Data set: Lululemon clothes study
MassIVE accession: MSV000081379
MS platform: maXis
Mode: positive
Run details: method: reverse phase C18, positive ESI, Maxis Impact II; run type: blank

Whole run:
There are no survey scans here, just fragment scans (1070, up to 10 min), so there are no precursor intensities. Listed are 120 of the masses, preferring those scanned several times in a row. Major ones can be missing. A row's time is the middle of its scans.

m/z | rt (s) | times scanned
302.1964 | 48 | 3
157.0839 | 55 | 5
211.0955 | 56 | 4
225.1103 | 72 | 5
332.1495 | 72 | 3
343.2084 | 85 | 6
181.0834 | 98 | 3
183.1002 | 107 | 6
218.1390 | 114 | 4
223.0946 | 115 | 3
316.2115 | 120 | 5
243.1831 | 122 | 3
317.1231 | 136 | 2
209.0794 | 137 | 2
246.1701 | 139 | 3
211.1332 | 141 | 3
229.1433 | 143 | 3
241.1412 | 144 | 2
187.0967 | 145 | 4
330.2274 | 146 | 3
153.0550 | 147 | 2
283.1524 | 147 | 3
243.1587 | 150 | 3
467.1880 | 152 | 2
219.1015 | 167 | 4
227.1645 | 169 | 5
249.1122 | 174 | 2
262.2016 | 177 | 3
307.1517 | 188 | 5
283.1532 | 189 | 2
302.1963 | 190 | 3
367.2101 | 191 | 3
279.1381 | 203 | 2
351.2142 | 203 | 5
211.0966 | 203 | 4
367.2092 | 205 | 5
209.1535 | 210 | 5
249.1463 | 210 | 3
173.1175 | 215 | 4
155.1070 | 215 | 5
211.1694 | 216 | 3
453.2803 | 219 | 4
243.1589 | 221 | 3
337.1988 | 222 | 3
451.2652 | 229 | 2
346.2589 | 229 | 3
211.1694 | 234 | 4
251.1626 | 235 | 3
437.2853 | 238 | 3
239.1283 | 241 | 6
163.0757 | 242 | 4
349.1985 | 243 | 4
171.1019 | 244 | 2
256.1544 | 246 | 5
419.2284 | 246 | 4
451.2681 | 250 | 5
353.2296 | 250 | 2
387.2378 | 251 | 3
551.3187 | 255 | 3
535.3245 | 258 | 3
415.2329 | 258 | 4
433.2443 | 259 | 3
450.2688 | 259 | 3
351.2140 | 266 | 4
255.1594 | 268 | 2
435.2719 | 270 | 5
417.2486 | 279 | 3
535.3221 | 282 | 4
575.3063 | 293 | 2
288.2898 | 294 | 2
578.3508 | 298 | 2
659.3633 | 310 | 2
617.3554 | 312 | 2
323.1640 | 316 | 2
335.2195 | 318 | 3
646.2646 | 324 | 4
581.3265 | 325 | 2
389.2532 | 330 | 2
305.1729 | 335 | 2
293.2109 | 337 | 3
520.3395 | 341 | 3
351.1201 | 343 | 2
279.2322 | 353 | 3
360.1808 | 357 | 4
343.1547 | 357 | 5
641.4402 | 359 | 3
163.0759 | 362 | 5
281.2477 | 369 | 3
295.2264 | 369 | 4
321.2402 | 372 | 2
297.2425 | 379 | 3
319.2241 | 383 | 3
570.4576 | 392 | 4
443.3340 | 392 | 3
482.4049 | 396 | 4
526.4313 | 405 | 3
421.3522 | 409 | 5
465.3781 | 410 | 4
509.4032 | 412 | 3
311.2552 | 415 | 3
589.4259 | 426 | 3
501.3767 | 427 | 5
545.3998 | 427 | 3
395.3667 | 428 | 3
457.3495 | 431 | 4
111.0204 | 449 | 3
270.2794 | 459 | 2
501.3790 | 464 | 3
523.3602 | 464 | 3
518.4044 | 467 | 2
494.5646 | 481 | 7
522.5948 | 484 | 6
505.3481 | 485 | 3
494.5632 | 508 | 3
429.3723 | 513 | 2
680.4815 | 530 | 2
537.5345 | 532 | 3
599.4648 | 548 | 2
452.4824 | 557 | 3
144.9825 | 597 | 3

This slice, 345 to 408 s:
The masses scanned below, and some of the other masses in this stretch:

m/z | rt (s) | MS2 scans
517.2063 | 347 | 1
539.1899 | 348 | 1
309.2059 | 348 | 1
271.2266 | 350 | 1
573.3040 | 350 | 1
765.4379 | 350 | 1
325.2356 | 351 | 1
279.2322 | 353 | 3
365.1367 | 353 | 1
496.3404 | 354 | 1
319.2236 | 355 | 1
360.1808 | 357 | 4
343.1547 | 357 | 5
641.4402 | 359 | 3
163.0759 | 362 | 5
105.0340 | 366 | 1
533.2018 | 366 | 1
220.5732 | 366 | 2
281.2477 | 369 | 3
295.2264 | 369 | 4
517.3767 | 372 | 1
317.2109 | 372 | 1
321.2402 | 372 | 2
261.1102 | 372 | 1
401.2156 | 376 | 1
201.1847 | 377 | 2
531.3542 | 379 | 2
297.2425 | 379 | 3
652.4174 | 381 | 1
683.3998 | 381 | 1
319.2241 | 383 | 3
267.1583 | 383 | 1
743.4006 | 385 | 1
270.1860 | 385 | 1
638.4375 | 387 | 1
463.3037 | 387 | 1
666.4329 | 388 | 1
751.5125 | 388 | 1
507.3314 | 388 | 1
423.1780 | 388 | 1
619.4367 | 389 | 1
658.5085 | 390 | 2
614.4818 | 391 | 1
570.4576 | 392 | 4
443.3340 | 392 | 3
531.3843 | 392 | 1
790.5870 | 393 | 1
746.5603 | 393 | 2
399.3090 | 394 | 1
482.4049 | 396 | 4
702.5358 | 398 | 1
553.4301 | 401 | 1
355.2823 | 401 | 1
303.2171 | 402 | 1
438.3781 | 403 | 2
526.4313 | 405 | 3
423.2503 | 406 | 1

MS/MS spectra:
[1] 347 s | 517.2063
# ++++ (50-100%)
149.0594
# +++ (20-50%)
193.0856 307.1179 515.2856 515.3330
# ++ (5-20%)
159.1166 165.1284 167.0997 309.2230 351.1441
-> Ion formula probably C27H33O10+. (p = 0.57).
Peaks:
- m/z 149.0594 C9H9O2+
- m/z 159.1166 C12H15+
- m/z 165.1284 C11H17O+
- m/z 193.0856 C11H13O3+
- m/z 307.1179 C16H19O6+
- m/z 309.2230 C22H29O+
- m/z 351.1441 C18H23O7+ (loss of C9H10O3)

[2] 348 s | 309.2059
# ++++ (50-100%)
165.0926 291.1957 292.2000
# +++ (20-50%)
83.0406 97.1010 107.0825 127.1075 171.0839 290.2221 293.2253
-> Ion formula C18H29O4+; adduct and structure open. Some main peaks are unassigned, so the spectrum may be mixed.

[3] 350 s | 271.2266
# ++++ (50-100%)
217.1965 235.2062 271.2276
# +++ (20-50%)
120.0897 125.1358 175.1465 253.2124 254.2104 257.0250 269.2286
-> Ion formula probably C16H31O3+.

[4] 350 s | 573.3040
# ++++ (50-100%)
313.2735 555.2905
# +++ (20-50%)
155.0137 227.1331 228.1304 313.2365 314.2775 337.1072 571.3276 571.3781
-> Mass differences fit H2O to 555.2905.

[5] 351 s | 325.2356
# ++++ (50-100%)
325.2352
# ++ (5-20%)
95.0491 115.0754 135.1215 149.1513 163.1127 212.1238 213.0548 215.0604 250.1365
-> Ion formula probably C17H34NaO4+. Another ion of the same compound would help confirm this.

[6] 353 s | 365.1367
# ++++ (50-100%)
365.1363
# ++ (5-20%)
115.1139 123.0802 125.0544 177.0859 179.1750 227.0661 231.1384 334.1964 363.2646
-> Ion formula C20H22NaO5+; adduct and structure open. Another ion of the same compound would help confirm this.

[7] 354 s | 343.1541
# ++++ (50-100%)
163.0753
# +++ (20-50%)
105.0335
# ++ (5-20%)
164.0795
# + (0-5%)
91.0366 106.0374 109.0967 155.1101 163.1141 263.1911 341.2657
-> [M+H]+ of C20H22O5; a weak lead is Di(propylene glycol) dibenzoate, CC(COCC(C)OC(=O)c1ccccc1)OC(=O)c1ccccc1 or something close to it. A better scan would help confirm this. (p = 0.69).
Peaks:
- m/z 105.0335 C7H5O+
- m/z 163.0753 C10H11O2+ (loss of C10H12O3)
Ranked candidates for C20H22O5 [M+H]+:
- Di(propylene glycol) dibenzoate, CC(COCC(C)OC(=O)c1ccccc1)OC(=O)c1ccccc1 (0.39)
- 2-(2-benzoyloxypropoxy)propyl benzoate, CC(COC(=O)c1ccccc1)OCC(C)OC(=O)c1ccccc1 (0.07)
- 3-(3-benzoyloxypropoxy)propyl benzoate, O=C(OCCCOCCCOC(=O)c1ccccc1)c1ccccc1 (0.06)
- not listed (0.48)

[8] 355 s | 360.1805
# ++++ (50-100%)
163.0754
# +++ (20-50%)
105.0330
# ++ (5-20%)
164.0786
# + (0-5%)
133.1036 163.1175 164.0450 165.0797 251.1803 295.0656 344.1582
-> Elutes with scan 7, and together they fit one molecule, C20H22O5, as [M+H]+ there and [M+NH4]+ here. Tentatively Di(propylene glycol) dibenzoate, CC(COCC(C)OC(=O)c1ccccc1)OC(=O)c1ccccc1 (C20H22O5, [M+NH4]+). (p = 0.61).
Peaks:
- m/z 105.0330 C7H5O+
- m/z 163.0754 C10H11O2+ (loss of C10H15NO3)
Ranked candidates for C20H22O5 [M+NH4]+:
- Di(propylene glycol) dibenzoate, CC(COCC(C)OC(=O)c1ccccc1)OC(=O)c1ccccc1 (0.61)
- 2-(2-benzoyloxypropoxy)propyl benzoate, CC(COC(=O)c1ccccc1)OCC(C)OC(=O)c1ccccc1 (0.14)
- 2-(1-benzoyloxypropan-2-yloxy)propyl benzoate, CC(COC(=O)c1ccccc1)OC(C)COC(=O)c1ccccc1 (0.06)
- 3-(3-benzoyloxypropoxy)propyl benzoate, O=C(OCCCOCCCOC(=O)c1ccccc1)c1ccccc1 (0.04)
- not listed (0.15)

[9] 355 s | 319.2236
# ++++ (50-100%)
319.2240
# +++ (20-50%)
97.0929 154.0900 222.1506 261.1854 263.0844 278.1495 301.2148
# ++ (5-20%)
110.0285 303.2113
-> Ion formula probably C20H31O3+. A better scan would help confirm this. Some main peaks are unassigned, so the spectrum may be mixed.

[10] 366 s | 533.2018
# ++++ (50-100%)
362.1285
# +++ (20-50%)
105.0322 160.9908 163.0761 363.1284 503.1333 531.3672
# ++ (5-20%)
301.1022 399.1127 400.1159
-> Ion formula probably C26H26FN8O4+. The call may need more than this one scan. (p = 0.64).
Ranked candidates for C26H25FN8O4 [M+H]+:
- C#CCN(Cc1cc2c(=O)[nH]c(C)nc2cc1C)c1ccc(C(=O)NC(CCc2nn[nH]n2)C(=O)O)c(F)c1 (0.43)
- not listed (0.57)

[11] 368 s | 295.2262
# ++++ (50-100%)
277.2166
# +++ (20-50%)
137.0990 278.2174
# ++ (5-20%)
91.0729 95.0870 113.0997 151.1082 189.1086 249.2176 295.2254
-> Ion formula C18H31O3+; adduct and structure open. Some main peaks are unassigned, so the spectrum may be mixed.

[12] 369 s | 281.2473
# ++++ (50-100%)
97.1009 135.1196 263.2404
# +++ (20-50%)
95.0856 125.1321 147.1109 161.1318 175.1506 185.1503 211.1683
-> Ion formula probably C18H33O2+. Some main peaks are unassigned, so the spectrum may be mixed.

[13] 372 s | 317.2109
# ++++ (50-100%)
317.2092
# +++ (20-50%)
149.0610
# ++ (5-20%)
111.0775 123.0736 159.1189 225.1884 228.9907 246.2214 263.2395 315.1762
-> Ion formula probably C18H30NaO3+. Another ion of the same compound would help confirm this.

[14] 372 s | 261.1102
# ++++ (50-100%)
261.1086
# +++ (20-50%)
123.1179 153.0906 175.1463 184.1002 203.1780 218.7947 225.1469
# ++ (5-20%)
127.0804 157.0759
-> Ion formula probably C13H18NaO4+. Another ion of the same compound would help confirm this.

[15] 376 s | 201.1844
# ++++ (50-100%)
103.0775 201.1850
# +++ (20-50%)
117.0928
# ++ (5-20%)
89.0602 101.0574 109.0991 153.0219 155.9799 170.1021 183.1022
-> Likely formula C12H24O2 ([M+H]+, ion C12H25O2+).

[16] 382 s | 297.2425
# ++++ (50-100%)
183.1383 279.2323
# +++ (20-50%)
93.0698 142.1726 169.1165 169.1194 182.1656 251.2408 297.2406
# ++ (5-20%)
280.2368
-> Ion formula probably C18H33O3+.

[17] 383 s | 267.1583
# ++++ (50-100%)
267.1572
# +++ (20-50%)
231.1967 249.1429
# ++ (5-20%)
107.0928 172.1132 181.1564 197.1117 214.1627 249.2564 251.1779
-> Ion formula probably C15H23O4+. Possibly formed in the source. Some main peaks are unassigned, so the spectrum may be mixed.

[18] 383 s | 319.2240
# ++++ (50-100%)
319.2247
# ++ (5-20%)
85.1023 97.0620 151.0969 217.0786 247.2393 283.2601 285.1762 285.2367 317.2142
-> Ion formula probably C20H31O3+. A better scan would help confirm this.

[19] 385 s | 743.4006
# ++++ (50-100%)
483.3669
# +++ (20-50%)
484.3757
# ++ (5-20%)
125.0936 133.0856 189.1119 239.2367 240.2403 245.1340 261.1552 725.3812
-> Probably PI 25:1;O2, C34H63O15P, as [M+H]+. (p = 0.85).
Peaks:
- m/z 133.0856 C6H13O3+
- m/z 189.1119 C9H17O4+
- m/z 239.2367 C16H31O+
- m/z 245.1340 C19H17+
- m/z 483.3669 C28H51O6+
- m/z 725.3812 C34H62O14P+ (loss of H2O)

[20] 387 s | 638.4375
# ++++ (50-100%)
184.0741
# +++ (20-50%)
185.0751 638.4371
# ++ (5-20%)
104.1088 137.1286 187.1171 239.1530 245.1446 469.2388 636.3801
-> Ion formula probably C32H65NO9P+. (p = 0.54).
Peaks:
- m/z 104.1088 C5H14NO+
- m/z 638.4371 precursor

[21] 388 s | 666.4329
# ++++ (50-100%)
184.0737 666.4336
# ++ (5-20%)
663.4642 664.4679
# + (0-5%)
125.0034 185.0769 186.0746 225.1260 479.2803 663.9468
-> Probably PC 25:1;O2, C33H64NO10P, as [M+H]+. (p = 0.79)

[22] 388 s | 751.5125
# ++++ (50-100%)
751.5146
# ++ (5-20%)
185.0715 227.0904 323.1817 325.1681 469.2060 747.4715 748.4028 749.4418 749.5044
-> Ion formula probably C37H76NaO13+. Another ion of the same compound would help confirm this.

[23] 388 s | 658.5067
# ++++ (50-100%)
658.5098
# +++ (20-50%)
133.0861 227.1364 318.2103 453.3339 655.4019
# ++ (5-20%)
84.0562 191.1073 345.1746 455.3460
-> Ion formula probably C33H72NO11+. A better scan would help confirm this. (p = 0.71).
Peaks:
- m/z 133.0861 C6H13O3+
- m/z 191.1073 C12H15O2+
- m/z 318.2103 C19H28NO3+
- m/z 345.1746 C13H29O10+
- m/z 658.5098 precursor

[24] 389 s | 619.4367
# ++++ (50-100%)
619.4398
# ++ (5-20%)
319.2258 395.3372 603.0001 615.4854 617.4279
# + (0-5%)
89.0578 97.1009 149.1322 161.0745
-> Ion formula C31H64NaO10+; adduct and structure open. Another ion of the same compound would help confirm this.

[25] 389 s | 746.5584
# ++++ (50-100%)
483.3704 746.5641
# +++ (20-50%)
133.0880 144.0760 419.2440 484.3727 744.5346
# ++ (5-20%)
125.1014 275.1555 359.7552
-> Ion formula probably C37H80NO13+. A better scan would help confirm this.

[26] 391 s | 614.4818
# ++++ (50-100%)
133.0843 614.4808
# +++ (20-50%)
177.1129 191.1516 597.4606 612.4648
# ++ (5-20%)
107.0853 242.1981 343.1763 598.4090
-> Ion formula C31H68NO10+; adduct and structure open. (p = 0.96). Class: Organooxygen compounds. A better scan would help confirm this.
Peaks:
- m/z 107.0853 C8H11+
- m/z 133.0843 C6H13O3+
- m/z 177.1129 C8H17O4+
- m/z 597.4606 C31H65O10+ (loss of NH3)
- m/z 614.4808 precursor

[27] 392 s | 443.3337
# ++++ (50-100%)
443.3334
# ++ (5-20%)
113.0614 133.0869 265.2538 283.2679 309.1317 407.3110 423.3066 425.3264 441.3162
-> Mass differences fit H2O to 425.3264, 2 H2O to 407.3110. Low-mass fragments fit 113.0614 C6H9O2+.

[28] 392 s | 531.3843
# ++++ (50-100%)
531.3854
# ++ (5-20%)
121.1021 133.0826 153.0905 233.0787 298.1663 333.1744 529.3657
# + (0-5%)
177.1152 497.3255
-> Low-mass fragments fit 121.1021 C9H13+.

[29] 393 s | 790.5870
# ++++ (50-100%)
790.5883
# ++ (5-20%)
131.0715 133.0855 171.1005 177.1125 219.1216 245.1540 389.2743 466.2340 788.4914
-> Ion formula probably C39H84NO14+. The call may need more than this one scan.

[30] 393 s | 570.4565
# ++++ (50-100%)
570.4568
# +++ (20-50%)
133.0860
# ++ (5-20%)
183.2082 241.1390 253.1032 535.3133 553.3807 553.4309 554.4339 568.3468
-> Ion formula probably C29H64NO9+. A better scan would help confirm this.

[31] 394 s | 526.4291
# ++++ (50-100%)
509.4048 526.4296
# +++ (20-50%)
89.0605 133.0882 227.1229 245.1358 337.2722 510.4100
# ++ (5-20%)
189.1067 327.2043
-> Ion formula probably C27H60NO8+. A better scan would help confirm this. (p = 0.88).
Peaks:
- m/z 245.1358 C12H21O5+
- m/z 327.2043 C14H31O8+ (loss of C13H29N)
- m/z 509.4048 C27H57O8+ (loss of NH3)
- m/z 526.4296 precursor

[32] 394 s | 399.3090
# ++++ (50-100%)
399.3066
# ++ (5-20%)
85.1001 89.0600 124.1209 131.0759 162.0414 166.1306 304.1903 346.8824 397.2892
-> Low-mass fragments fit 89.0600 C4H9O2+, 85.1001 C6H13+. Commonly read as 89.0600 (polyethylene glycol unit), though other structures fit.

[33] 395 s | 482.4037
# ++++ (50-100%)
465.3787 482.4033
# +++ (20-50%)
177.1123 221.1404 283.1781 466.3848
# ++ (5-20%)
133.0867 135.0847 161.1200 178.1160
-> Likely formula C25H52O7 ([M+NH4]+, ion C25H56NO7+). A better scan would help confirm this. (p = 0.77).
Peaks:
- m/z 283.1781 C12H27O7+ (loss of C13H29N)
- m/z 465.3787 C25H53O7+ (loss of NH3)
- m/z 482.4033 precursor
Ranked candidates for C25H52O7 [M+NH4]+:
- CCCCCCCCCCCCCOCCOCCOCCOCCOCCOCCO (0.24)
- CC(C)CCCCCCCCCCOCCOCCOCCOCCOCCOCCO (0.11)
- not listed (0.65)

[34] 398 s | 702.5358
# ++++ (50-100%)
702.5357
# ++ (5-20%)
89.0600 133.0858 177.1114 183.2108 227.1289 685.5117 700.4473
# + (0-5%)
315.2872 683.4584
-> Ion formula probably C35H76NO12+. (p = 0.57).
Peaks:
- m/z 89.0600 C4H9O2+
- m/z 133.0858 C6H13O3+
- m/z 177.1114 C8H17O4+
- m/z 183.2108 C13H27+
- m/z 227.1289 C12H19O4+
- m/z 315.2872 C19H39O3+
- m/z 685.5117 C35H73O12+ (loss of NH3)
- m/z 702.5357 precursor
Ranked candidates for C35H72O12 [M+NH4]+:
- CCCCCCCCCCCCCOCCOCCOCCOCCOCCOCCOCCOCCOCCOCCOCCO (0.19)
- CC(C)CCCCCCCCCCOCCOCCOCCOCCOCCOCCOCCOCCOCCOCCOCCO (0.07)
- not listed (0.74)

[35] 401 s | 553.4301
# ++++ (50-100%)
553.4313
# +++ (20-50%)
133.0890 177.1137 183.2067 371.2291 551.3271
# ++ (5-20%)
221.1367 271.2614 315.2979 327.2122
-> Ion formula C29H61O9+; adduct and structure open. A better scan would help confirm this. Some main peaks are unassigned, so the spectrum may be mixed.

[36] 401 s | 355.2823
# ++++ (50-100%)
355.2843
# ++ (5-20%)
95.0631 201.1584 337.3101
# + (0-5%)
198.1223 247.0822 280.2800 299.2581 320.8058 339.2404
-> Ion formula probably C21H39O4+. A better scan would help confirm this.

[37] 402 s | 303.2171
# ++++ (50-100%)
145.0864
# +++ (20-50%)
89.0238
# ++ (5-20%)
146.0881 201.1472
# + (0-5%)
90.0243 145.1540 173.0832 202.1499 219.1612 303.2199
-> Ion formula probably C16H31O5+. A better scan would help confirm this. (p = 0.77).
Peaks:
- m/z 89.0238 C3H5O3+
- m/z 145.0864 C7H13O3+ (loss of C9H18O2)
- m/z 201.1472 C11H21O3+ (loss of C5H10O2)
- m/z 219.1612 C11H23O4+ (loss of C5H8O)
- m/z 303.2199 precursor

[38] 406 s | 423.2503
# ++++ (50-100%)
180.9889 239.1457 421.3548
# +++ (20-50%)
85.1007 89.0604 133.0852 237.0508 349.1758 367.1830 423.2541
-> Tentatively dibutyl 2-dibutoxyphosphorylbutanedioate, CCCCOC(=O)CC(C(=O)OCCCC)P(=O)(OCCCC)OCCCC (C20H39O7P, [M+H]+). (p = 0.58).
Peaks:
- m/z 85.1007 C6H13+
- m/z 89.0604 C4H9O2+
- m/z 133.0852 C6H13O3+
- m/z 180.9889 C4H6O6P+
- m/z 237.0508 C8H14O6P+ (loss of C12H26O)
- m/z 349.1758 C16H30O6P+ (loss of C4H10O)
- m/z 423.2541 precursor
Ranked candidates for C20H39O7P [M+H]+:
- dibutyl 2-dibutoxyphosphorylbutanedioate, CCCCOC(=O)CC(C(=O)OCCCC)P(=O)(OCCCC)OCCCC (0.58)
- (1,4-dioctoxy-1,4-dioxobutan-2-yl)phosphonic acid, CCCCCCCCOC(=O)CC(C(=O)OCCCCCCCC)P(=O)(O)O (0.09)
- 2-dioctoxyphosphorylbutanedioic acid, CCCCCCCCOP(=O)(OCCCCCCCC)C(CC(=O)O)C(=O)O (0.04)
- not listed (0.29)

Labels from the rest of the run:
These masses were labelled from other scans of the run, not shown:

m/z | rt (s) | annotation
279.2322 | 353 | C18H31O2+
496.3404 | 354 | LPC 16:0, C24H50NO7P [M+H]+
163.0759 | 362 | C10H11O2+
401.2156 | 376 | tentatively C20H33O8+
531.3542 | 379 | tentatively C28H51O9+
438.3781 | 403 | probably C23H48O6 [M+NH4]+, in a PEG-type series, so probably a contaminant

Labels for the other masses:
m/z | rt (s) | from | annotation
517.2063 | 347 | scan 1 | tentatively C27H33O10+
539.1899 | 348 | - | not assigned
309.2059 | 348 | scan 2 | probably C18H29O4+ (the spectrum may be mixed)
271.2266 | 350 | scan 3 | tentatively C16H31O3+
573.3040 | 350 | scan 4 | not assigned
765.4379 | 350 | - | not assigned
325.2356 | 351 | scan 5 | tentatively C17H34NaO4+
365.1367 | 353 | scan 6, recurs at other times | probably C20H22NaO5+ (perhaps background, or a peak's tail)
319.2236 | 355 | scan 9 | tentatively C20H31O3+ (the spectrum may be mixed)
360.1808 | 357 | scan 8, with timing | probably [M+NH4]+ of the molecule that gives 343.1547 (tentatively Di(propylene glycol) dibenzoate or an isomer), usually a lab contaminant
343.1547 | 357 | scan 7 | tentatively Di(propylene glycol) dibenzoate or an isomer, C20H22O5 [M+H]+, usually a lab contaminant
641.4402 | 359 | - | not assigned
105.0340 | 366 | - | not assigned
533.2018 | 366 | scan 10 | tentatively C26H26FN8O4+
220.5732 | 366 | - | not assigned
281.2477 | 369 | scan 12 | tentatively C18H33O2+ (the spectrum may be mixed)
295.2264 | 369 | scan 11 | probably C18H31O3+ (the spectrum may be mixed)
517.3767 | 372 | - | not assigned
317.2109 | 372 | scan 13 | tentatively C18H30NaO3+
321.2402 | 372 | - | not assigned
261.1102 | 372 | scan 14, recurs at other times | tentatively C13H18NaO4+ (perhaps background, or a peak's tail)
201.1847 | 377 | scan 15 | probably C12H24O2 [M+H]+
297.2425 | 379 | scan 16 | tentatively C18H33O3+
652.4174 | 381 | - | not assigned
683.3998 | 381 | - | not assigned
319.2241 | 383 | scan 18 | tentatively C20H31O3+
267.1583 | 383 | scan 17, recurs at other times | tentatively C15H23O4+ (the spectrum may be mixed) (perhaps background, or a peak's tail)
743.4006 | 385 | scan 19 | likely PI 25:1;O2, C34H63O15P [M+H]+
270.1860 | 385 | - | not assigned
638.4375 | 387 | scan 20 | tentatively C32H65NO9P+
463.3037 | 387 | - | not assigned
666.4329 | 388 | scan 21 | likely PC 25:1;O2, C33H64NO10P [M+H]+
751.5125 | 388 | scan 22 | tentatively C37H76NaO13+
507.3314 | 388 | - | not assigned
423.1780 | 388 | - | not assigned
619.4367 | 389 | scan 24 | probably C31H64NaO10+
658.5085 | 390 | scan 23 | tentatively C33H72NO11+, in a PEG-type series, so probably a contaminant
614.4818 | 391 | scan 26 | probably C31H68NO10+, in a PEG-type series, so probably a contaminant
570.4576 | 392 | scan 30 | tentatively C29H64NO9+, in a PEG-type series, so probably a contaminant
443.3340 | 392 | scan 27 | not assigned
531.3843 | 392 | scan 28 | not assigned
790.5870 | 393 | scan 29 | tentatively C39H84NO14+, in a PEG-type series, so probably a contaminant
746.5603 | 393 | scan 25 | tentatively C37H80NO13+, in a PEG-type series, so probably a contaminant
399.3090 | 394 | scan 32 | not assigned
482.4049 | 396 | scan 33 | probably C25H52O7 [M+NH4]+, in a PEG-type series, so probably a contaminant
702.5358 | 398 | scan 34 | tentatively C35H76NO12+, in a PEG-type series, so probably a contaminant
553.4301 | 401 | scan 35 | probably C29H61O9+ (the spectrum may be mixed), in a PEG-type series, so probably a contaminant
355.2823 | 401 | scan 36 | tentatively C21H39O4+
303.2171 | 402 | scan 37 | tentatively C16H31O5+
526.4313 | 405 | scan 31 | tentatively C27H60NO8+, in a PEG-type series, so probably a contaminant
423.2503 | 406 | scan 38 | tentatively dibutyl 2-dibutoxyphosphorylbutanedioate, C20H39O7P [M+H]+, usually a lab contaminant

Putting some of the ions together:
- At 357 s, 2 masses probably come from one molecule, tentatively Di(propylene glycol) dibenzoate or an isomer (C20H22O5), usually a lab contaminant: 343.1547 [M+H]+ and 360.1808 [M+NH4]+.